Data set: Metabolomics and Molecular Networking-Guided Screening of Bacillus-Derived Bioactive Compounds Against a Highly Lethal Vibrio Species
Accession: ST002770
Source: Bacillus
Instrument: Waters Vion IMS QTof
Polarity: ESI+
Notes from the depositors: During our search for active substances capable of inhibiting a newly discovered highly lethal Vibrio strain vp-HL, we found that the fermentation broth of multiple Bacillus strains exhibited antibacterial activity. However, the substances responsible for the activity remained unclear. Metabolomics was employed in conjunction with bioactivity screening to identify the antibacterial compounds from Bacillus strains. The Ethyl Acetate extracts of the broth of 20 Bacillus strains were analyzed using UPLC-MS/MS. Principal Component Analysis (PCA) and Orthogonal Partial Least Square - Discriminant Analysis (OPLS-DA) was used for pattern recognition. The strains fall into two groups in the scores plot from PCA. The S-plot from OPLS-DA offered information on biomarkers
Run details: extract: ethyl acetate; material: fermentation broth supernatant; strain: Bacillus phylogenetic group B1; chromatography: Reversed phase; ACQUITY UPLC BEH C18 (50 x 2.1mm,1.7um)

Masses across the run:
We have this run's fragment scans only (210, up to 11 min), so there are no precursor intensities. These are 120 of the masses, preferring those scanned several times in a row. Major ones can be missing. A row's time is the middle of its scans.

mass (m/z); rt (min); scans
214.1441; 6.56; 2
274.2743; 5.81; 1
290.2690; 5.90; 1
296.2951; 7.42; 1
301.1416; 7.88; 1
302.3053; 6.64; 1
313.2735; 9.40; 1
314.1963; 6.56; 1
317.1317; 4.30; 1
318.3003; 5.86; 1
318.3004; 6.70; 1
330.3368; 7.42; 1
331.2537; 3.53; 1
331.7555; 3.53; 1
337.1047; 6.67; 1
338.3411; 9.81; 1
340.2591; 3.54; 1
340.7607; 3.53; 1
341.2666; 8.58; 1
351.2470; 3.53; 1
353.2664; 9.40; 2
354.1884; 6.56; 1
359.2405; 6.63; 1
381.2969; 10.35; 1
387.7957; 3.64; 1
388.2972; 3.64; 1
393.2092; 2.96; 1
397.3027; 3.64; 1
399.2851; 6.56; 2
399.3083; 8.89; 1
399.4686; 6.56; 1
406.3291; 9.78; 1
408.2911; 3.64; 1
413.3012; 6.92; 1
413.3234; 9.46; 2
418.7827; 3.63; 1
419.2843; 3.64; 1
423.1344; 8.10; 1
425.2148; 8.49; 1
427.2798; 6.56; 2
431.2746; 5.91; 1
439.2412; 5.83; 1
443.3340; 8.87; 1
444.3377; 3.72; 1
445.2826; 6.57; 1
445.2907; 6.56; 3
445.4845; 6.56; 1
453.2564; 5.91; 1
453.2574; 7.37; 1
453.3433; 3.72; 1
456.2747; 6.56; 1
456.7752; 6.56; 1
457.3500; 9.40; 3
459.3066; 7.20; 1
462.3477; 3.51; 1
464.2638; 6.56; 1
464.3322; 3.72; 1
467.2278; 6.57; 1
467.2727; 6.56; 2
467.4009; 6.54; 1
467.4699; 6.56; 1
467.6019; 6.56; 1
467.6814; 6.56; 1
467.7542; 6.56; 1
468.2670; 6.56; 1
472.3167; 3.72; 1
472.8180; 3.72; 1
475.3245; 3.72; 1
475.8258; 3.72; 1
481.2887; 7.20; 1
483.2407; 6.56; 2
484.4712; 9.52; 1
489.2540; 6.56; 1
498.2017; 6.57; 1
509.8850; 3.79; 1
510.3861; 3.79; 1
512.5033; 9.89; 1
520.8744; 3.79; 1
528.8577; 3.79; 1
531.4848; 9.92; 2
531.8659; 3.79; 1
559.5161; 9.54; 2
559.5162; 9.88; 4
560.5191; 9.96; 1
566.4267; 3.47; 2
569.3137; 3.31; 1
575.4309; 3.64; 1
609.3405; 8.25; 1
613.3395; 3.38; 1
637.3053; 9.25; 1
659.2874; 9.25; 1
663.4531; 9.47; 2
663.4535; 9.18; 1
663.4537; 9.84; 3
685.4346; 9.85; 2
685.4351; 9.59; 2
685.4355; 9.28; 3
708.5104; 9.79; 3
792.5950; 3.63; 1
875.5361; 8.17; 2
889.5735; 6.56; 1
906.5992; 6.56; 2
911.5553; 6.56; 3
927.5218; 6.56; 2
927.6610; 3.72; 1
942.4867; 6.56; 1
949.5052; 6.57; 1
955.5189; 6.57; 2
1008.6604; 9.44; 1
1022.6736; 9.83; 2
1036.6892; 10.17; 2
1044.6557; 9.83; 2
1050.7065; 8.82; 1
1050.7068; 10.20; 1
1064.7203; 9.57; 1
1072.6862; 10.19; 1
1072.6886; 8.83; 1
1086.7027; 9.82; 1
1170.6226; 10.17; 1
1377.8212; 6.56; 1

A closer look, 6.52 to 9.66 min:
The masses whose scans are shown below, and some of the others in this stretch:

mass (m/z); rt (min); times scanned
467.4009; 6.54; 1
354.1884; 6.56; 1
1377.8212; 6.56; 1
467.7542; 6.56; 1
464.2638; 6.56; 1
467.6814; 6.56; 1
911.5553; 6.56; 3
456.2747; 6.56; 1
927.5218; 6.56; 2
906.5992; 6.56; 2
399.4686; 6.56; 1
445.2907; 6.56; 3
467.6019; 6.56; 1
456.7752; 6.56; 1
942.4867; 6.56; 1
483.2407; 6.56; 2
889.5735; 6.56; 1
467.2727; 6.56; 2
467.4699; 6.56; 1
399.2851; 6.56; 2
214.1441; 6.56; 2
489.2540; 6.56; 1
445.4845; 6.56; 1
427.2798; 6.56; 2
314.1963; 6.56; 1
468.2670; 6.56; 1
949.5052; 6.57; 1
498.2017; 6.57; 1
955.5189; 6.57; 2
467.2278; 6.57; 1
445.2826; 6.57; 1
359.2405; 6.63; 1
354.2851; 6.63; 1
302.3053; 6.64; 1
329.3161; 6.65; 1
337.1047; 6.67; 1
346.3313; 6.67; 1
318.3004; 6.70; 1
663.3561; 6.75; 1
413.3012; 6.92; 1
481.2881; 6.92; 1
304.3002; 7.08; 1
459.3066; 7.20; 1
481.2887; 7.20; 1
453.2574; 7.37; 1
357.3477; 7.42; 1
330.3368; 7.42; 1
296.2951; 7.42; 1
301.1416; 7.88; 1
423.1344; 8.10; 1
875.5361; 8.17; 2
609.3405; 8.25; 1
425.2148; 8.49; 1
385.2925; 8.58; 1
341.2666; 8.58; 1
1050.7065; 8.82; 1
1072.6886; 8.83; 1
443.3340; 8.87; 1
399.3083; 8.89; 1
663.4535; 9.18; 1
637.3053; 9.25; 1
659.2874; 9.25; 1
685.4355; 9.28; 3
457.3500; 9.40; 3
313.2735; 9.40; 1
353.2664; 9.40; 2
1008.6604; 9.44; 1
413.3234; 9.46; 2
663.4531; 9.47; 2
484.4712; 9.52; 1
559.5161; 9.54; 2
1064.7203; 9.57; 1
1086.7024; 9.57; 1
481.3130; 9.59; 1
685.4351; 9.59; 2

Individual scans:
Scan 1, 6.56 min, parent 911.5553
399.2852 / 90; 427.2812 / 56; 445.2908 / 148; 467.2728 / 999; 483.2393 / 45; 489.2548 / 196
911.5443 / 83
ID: Tentative composition C44H80N4NaO14+. Another ion of the same compound would help confirm this.

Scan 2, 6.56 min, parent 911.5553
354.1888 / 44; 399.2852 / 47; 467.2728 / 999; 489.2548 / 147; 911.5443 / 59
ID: Tentative composition C44H80N4NaO14+. Another ion of the same compound would help confirm this.

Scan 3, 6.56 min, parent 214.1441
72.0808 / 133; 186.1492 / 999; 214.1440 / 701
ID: Ion formula C11H20NO3+; adduct and structure open. This scan alone may not settle the call.
Assigned peaks: m/z 72.0808 C4H10N+; m/z 186.1492 C10H20NO2+ loss of CO; m/z 214.1440 precursor

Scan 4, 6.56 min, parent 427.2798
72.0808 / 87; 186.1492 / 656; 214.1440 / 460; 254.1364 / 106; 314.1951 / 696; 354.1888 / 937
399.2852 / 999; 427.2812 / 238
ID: Tentative composition C22H39N2O6+. Class: Peptidomimetics.
Assigned peaks: m/z 72.0808 C4H10N+; m/z 186.1492 C10H20NO2+; m/z 214.1440 C11H20NO3+; m/z 314.1951 C16H28NO5+; m/z 399.2852 C21H39N2O5+ loss of CO; m/z 427.2812 precursor

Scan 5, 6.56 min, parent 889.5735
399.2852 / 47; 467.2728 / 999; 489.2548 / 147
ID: Likely formula C22H40N2O7 ([2M+H]+, ion C44H81N4O14+). Another ion of the same compound would help confirm this.
Assigned peaks: m/z 399.2852 C21H39N2O5+

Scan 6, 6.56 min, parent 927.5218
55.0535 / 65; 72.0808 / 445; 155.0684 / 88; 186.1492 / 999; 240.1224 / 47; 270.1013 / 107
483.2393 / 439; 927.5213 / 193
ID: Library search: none. No confident formula. By mass alone: 72.0808 C4H10N+, 55.0535 C4H7+.

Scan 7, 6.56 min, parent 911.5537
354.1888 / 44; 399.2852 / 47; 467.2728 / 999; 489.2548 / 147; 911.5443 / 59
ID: Elutes with scan 5, and the two masses fit one molecule, C22H40N2O7, as [2M+H]+ there and [2M+Na]+ here. That would make the ion C44H80N4NaO14+.

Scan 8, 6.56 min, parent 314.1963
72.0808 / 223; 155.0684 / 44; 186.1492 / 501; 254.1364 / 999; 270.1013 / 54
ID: Tentative composition C16H28NO5+. This scan alone may not settle the call.

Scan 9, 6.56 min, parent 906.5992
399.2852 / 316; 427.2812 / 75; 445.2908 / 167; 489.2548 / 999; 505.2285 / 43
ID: Tentative composition C44H84N5O14+. Another ion of the same compound would help confirm this.
Assigned peaks: m/z 399.2852 C21H39N2O5+; m/z 427.2812 C22H39N2O6+; m/z 505.2285 C23H37O12+

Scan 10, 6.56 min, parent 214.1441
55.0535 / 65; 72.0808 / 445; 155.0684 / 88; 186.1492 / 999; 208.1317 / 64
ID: Ion formula C11H20NO3+; adduct and structure open. This scan alone may not settle the call.
Assigned peaks: m/z 55.0535 C4H7+; m/z 72.0808 C4H10N+; m/z 186.1492 C10H20NO2+ loss of CO

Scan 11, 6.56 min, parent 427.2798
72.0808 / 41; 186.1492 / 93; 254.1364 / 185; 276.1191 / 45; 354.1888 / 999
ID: Tentative composition C22H39N2O6+. This scan alone may not settle the call.

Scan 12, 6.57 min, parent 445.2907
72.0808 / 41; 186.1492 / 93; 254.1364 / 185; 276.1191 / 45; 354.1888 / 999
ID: Ion formula C22H41N2O7+; adduct and structure open. Another ion of the same compound would help confirm this. Some main peaks are unassigned, so the spectrum may be mixed.

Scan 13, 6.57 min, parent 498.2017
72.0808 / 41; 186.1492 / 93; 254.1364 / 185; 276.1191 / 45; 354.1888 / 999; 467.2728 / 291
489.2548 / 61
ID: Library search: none. Tentative formulas, best first: C20H38NO9P2+, score 0.24.

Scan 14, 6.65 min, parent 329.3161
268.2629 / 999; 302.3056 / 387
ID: Ion formula C19H41N2O2+; adduct and structure open.
Assigned peaks: m/z 268.2629 C17H34NO+ loss of C2H7NO; m/z 302.3056 C18H40NO2+ loss of HCN

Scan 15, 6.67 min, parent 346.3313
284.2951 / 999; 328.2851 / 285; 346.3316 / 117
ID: Ion formula C20H44NO3+; adduct and structure open.
Assigned peaks: m/z 284.2951 C18H38NO+ loss of C2H6O2; m/z 346.3316 precursor

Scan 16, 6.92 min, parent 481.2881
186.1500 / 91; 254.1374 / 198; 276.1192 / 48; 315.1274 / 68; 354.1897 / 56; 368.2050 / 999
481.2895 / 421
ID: Tentative composition C23H42N2NaO7+.
Assigned peaks: m/z 276.1192 C13H19NNaO4+; m/z 481.2895 precursor

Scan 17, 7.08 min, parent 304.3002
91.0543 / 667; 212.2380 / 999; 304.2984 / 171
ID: Benzododecinium, CCCCCCCCCCCC[N+](C)(C)Cc1ccccc1 or a close isomer (C21H38N, [M]+). Class: Benzene and substituted derivatives.
Assigned peaks: m/z 91.0543 C7H7+; m/z 212.2380 C14H30N+ loss of C7H8; m/z 304.2984 precursor

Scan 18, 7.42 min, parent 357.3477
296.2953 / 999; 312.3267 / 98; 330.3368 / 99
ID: Ion formula C21H45N2O2+; adduct and structure open.
Assigned peaks: m/z 296.2953 C19H38NO+ loss of C2H7NO; m/z 312.3267 C20H42NO+ loss of CH3NO; m/z 330.3368 C20H44NO2+ loss of HCN

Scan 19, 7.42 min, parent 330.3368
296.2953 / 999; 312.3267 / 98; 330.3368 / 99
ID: Ion formula C20H44NO2+; adduct and structure open.
Assigned peaks: m/z 296.2953 C19H38NO+; m/z 312.3267 C20H42NO+ loss of H2O; m/z 330.3368 precursor

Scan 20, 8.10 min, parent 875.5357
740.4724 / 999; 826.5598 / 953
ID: Tentatively Verticilide A1, CCCCCC1OC(=O)C(C)N(C)C(=O)C(CCCCC)OC(=O)C(C)N(C)C(=O)C(CCCCC)OC(=O)C(C)N(C)C(=O)C(CCCCC)OC(=O)C(C)N(C)C1=O (C44H76N4O12, [M+Na]+). Another ion of the same compound would help confirm this.

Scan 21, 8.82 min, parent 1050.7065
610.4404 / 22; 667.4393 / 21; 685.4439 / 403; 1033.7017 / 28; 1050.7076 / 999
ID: Tentatively CCC(C)CCCCCCCCCC1CC(=O)NC(CC(=O)O)C(=O)NC(CC(C)C)C(=O)NC(CC(C)C)C(=O)NC(C(C)C)C(=O)NC(CCC(=O)O)C(=O)NC(CC(C)C)C(=O)NC(CC(C)C)C(=O)O1 or a related isomer (C54H95N7O13, [M+H]+).
Assigned peaks: m/z 685.4439 C39H61N2O8+; m/z 1050.7076 precursor

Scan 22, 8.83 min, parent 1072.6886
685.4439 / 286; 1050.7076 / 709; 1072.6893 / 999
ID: Comes out with scan 21, and together they fit one molecule, C54H95N7O13, as [M+H]+ there and [M+Na]+ here. That would make the ion C54H95N7NaO13+.

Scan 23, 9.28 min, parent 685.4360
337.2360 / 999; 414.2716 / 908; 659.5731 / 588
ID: Ion formula C42H63NaO4P+; adduct and structure open. This scan alone may not settle the call.

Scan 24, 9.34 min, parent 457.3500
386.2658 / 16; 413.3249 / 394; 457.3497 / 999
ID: Tentative composition C24H50NaO6+.
Structure candidates for C24H50O6 [M+Na]+, most likely first: CCCCCCCCCCCCCCOCCOCCOCCOCCOCCO, p=0.15; other, p=0.85

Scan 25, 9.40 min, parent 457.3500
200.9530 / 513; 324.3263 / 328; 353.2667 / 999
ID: Tentative composition C24H50NaO6+. This scan alone may not settle the call.
Structure candidates for C24H50O6 [M+Na]+, most likely first: CCCCCCCCCCCCCCOCCOCCOCCOCCOCCO, p=0.21; CCCCCCCCCCCCOCC(C)OCC(C)OCCOCCOCCO, p=0.03; other, p=0.76

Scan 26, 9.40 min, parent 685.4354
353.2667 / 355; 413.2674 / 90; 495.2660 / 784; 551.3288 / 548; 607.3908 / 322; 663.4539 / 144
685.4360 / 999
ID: Tentatively Tris(2,4-di-tert-butylphenyl)phosphate, CC(C)(C)c1ccc(OP(=O)(Oc2ccc(C(C)(C)C)cc2C(C)(C)C)Oc2ccc(C(C)(C)C)cc2C(C)(C)C)c(C(C)(C)C)c1 (C42H63O4P, [M+Na]+).
Structure candidates for C42H63O4P [M+Na]+, most likely first: Tris(2,4-di-tert-butylphenyl)phosphate, CC(C)(C)c1ccc(OP(=O)(Oc2ccc(C(C)(C)C)cc2C(C)(C)C)Oc2ccc(C(C)(C)C)cc2C(C)(C)C)c(C(C)(C)C)c1, p=0.60; tris(3,5-ditert-butylphenyl) phosphate, CC(C)(C)c1cc(OP(=O)(Oc2cc(C(C)(C)C)cc(C(C)(C)C)c2)Oc2cc(C(C)(C)C)cc(C(C)(C)C)c2)cc(C(C)(C)C)c1, p=0.05; other, p=0.35

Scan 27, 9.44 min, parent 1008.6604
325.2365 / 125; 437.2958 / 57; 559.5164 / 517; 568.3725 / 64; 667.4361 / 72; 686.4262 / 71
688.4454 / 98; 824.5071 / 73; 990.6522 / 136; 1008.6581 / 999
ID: Likely formula C51H89N7O13 ([M+H]+, ion C51H90N7O13+). Class: Peptidomimetics.
Assigned peaks: m/z 559.5164 C31H67N4O4+; m/z 990.6522 C51H88N7O12+ loss of H2O; m/z 1008.6581 precursor
Structure candidates for C51H89N7O13 [M+H]+, most likely first: Surfactin A, CC(C)CCCCCCCC1CC(=O)NC(CCC(=O)O)C(=O)NC(CC(C)C)C(=O)NC(CC(C)C)C(=O)NC(C(C)C)C(=O)NC(CC(=O)O)C(=O)NC(CC(C)C)C(=O)NC(CC(C)C)C(=O)O1, p=0.13; CCC(C)CCCCCCC1CC(=O)NC(CCC(=O)O)C(=O)NC(CC(C)C)C(=O)NC(CC(C)C)C(=O)NC(C(C)C)C(=O)NC(CC(=O)O)C(=O)NC(CC(C)C)C(=O)NC(CC(C)C)C(=O)O1, p=0.09; APD I component b, CCCCCCCCCCC1CC(O)=NC(CCC(=O)O)C(O)=NC(CC(C)C)C(O)=NC(CC(C)C)C(O)=NC(C(C)C)C(O)=NC(CC(=O)O)C(O)=NC(CC(C)C)C(O)=NC(CC(C)C)C(=O)O1, p=0.04; CCCCCCCCCCCCC1OC(=O)C(CC(C)C)NC(=O)C(CC(C)C)NC(=O)C(CC(=O)O)NC(=O)C(C(C)C)NC(=O)C(CC(C)C)NC(=O)C(C(C)C)NC(=O)C(CCC(=O)O)NC1=O, p=0.03; other, p=0.71

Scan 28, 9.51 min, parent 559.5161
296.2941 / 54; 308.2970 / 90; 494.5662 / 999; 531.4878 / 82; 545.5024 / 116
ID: Likely inorganic or metal-containing ion.

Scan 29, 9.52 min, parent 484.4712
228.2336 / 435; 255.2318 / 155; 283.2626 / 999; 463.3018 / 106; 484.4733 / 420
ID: Ion formula C30H62NO3+; adduct and structure open. This scan alone may not settle the call.
Assigned peaks: m/z 255.2318 C16H31O2+; m/z 283.2626 C18H35O2+; m/z 484.4733 precursor

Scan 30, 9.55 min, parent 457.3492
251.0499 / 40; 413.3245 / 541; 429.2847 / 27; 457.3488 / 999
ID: Tentative composition C24H50NaO6+. This scan alone may not settle the call.
Structure candidates for C24H50O6 [M+Na]+, most likely first: CCCCCCCCCCCCCCOCCOCCOCCOCCOCCO, p=0.31; CCCCCCCCCCCCOCC(C)OCC(C)OCCOCCOCCO, p=0.03; other, p=0.66

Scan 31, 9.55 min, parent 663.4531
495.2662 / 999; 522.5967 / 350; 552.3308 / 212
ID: Ion formula C42H64O4P+; adduct and structure open. This scan alone may not settle the call.
Assigned peaks: m/z 495.2662 C30H40O4P+
Structure candidates for C42H63O4P [M+H]+, most likely first: Tris(2,4-di-tert-butylphenyl)phosphate, CC(C)(C)c1ccc(OP(=O)(Oc2ccc(C(C)(C)C)cc2C(C)(C)C)Oc2ccc(C(C)(C)C)cc2C(C)(C)C)c(C(C)(C)C)c1, p=0.28; tris[3,5-di(butan-2-yl)phenyl] phosphate, CCC(C)c1cc(OP(=O)(Oc2cc(C(C)CC)cc(C(C)CC)c2)Oc2cc(C(C)CC)cc(C(C)CC)c2)cc(C(C)CC)c1, p=0.07; other, p=0.65

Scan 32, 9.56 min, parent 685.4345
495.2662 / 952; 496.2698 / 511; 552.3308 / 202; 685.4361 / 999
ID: Tentatively Tris(2,4-di-tert-butylphenyl)phosphate, CC(C)(C)c1ccc(OP(=O)(Oc2ccc(C(C)(C)C)cc2C(C)(C)C)Oc2ccc(C(C)(C)C)cc2C(C)(C)C)c(C(C)(C)C)c1 or a related isomer (C42H63O4P, [M+Na]+). This scan alone may not settle the call.
Assigned peaks: m/z 496.2698 C28H42NaO4P+•; m/z 552.3308 C32H50NaO4P+•; m/z 685.4361 precursor
Structure candidates for C42H63O4P [M+Na]+, most likely first: Tris(2,4-di-tert-butylphenyl)phosphate, CC(C)(C)c1ccc(OP(=O)(Oc2ccc(C(C)(C)C)cc2C(C)(C)C)Oc2ccc(C(C)(C)C)cc2C(C)(C)C)c(C(C)(C)C)c1, p=0.23; other, p=0.77

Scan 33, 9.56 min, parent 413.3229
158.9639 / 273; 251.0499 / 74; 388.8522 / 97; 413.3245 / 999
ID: Tentative composition C22H46NaO5+. Possibly formed in the source.

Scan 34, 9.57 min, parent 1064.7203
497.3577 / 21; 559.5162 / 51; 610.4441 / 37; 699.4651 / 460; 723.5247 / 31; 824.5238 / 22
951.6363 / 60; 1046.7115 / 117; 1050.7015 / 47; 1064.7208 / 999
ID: Likely formula C55H97N7O13 ([M+H]+, ion C55H98N7O13+). Class: Peptidomimetics.
Assigned peaks: m/z 824.5238 C43H74N3O12+; m/z 1046.7115 C55H96N7O12+ loss of H2O; m/z 1050.7015 C54H96N7O13+ loss of CH2; m/z 1064.7208 precursor

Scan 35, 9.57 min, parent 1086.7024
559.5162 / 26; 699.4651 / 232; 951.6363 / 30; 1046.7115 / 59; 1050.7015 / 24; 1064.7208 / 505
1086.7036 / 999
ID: Comes out with scan 34, and together they fit one molecule, C55H97N7O13, as [M+H]+ there and [M+Na]+ here. So this ion is probably C55H97N7NaO13+.

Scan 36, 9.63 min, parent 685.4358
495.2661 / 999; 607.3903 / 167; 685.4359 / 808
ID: Tentatively Tris(2,4-di-tert-butylphenyl)phosphate, CC(C)(C)c1ccc(OP(=O)(Oc2ccc(C(C)(C)C)cc2C(C)(C)C)Oc2ccc(C(C)(C)C)cc2C(C)(C)C)c(C(C)(C)C)c1 or a related isomer (C42H63O4P, [M+Na]+). This scan alone may not settle the call.
Structure candidates for C42H63O4P [M+Na]+, most likely first: Tris(2,4-di-tert-butylphenyl)phosphate, CC(C)(C)c1ccc(OP(=O)(Oc2ccc(C(C)(C)C)cc2C(C)(C)C)Oc2ccc(C(C)(C)C)cc2C(C)(C)C)c(C(C)(C)C)c1, p=0.23; other, p=0.77

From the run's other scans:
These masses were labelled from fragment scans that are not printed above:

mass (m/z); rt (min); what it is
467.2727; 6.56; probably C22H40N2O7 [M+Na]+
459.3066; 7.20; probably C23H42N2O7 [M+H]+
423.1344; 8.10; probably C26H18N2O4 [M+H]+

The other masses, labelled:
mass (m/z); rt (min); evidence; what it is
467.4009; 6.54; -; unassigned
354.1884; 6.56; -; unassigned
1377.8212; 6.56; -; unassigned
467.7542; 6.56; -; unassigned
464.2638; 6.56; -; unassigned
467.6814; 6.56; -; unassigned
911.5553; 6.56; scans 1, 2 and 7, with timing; probably [2M+Na]+ of the molecule that gives 467.2727 (C22H40N2O7)
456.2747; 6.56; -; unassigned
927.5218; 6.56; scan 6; unassigned
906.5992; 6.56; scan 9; tentatively C44H84N5O14+
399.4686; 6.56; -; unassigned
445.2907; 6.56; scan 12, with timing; probably [M+H]+ of the molecule that gives 467.2727 (C22H40N2O7)
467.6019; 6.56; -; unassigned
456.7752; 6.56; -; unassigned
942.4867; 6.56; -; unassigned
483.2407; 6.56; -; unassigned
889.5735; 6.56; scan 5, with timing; probably [2M+H]+ of the molecule that gives 467.2727 (C22H40N2O7)
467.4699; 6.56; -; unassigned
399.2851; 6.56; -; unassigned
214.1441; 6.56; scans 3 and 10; probably C11H20NO3+
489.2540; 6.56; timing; probably [M+2Na-H]+ of the molecule that gives 467.2727 (C22H40N2O7)
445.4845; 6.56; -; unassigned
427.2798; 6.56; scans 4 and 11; tentatively C22H39N2O6+
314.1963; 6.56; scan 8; tentatively C16H28NO5+
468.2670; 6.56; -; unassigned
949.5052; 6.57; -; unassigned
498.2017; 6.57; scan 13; unassigned
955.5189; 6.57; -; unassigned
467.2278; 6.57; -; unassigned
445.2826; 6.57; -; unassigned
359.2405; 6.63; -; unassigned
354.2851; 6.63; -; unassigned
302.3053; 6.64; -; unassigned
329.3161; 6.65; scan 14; C19H41N2O2+
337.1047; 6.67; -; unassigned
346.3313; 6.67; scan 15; C20H44NO3+
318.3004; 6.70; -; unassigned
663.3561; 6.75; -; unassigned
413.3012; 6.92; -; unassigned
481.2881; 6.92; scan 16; tentatively C23H42N2NaO7+
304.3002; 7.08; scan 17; Benzododecinium or an isomer, C21H38N [M]+, usually a lab contaminant
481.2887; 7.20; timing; probably [M+Na]+ of the molecule that gives 459.3066 (C23H42N2O7)
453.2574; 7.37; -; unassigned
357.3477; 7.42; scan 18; C21H45N2O2+
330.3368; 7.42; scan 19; C20H44NO2+
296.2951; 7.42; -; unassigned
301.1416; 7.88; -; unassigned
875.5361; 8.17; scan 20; tentatively Verticilide A1, C44H76N4O12 [M+Na]+
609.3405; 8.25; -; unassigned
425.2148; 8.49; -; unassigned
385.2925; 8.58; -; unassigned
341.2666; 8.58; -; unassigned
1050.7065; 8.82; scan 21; tentatively CCC(C)CCCCCCCCCC1CC(=O)NC(CC(=O)O)C(=O)NC(CC(C)C)C(=O)NC(CC(C)C)C(=O)NC(C(C)C)C(=O)NC(CCC(=O)O)C(=O)NC(CC(C)C)C(=O)NC(CC(C)C)C(=O)O1 or an isomer, C54H95N7O13 [M+H]+
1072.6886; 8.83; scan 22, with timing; probably [M+Na]+ of the molecule that gives 1050.7065 (C54H95N7O13)
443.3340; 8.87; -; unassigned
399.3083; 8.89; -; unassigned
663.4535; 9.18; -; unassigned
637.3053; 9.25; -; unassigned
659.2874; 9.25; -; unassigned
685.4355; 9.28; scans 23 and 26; tentatively Tris(2,4-di-tert-butylphenyl)phosphate, C42H63O4P [M+Na]+, usually a lab contaminant
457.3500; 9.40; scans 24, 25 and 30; tentatively C24H50NaO6+
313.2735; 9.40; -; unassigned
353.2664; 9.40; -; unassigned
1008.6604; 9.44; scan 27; probably C51H89N7O13 [M+H]+
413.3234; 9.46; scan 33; tentatively C22H46NaO5+
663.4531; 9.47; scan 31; probably C42H64O4P+
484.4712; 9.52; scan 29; probably C30H62NO3+
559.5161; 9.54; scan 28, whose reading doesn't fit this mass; unassigned
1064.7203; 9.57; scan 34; probably C55H97N7O13 [M+H]+
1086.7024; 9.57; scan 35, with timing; probably [M+Na]+ of the molecule that gives 1064.7203 (C55H97N7O13)
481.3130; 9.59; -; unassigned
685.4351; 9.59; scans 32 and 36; tentatively Tris(2,4-di-tert-butylphenyl)phosphate or an isomer, C42H63O4P [M+Na]+, usually a lab contaminant

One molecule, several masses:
- At 6.56 min, 5 masses probably come from one molecule, C22H40N2O7: 467.2727 [M+Na]+, 445.2907 [M+H]+, 489.2540 [M+2Na-H]+, 889.5735 [2M+H]+ and 911.5553 [2M+Na]+.
- At 7.20 min, 2 masses probably come from one molecule, C23H42N2O7: 459.3066 [M+H]+ and 481.2887 [M+Na]+.
- At 8.82 min, 2 masses probably come from one molecule, tentatively CCC(C)CCCCCCCCCC1CC(=O)NC(CC(=O)O)C(=O)NC(CC(C)C)C(=O)NC(CC(C)C)C(=O)NC(C(C)C)C(=O)NC(CCC(=O)O)C(=O)NC(CC(C)C)C(=O)NC(CC(C)C)C(=O)O1 or an isomer (C54H95N7O13): 1050.7065 [M+H]+ and 1072.6886 [M+Na]+.
- At 9.57 min, 2 masses probably come from one molecule, C55H97N7O13: 1064.7203 [M+H]+ and 1086.7024 [M+Na]+.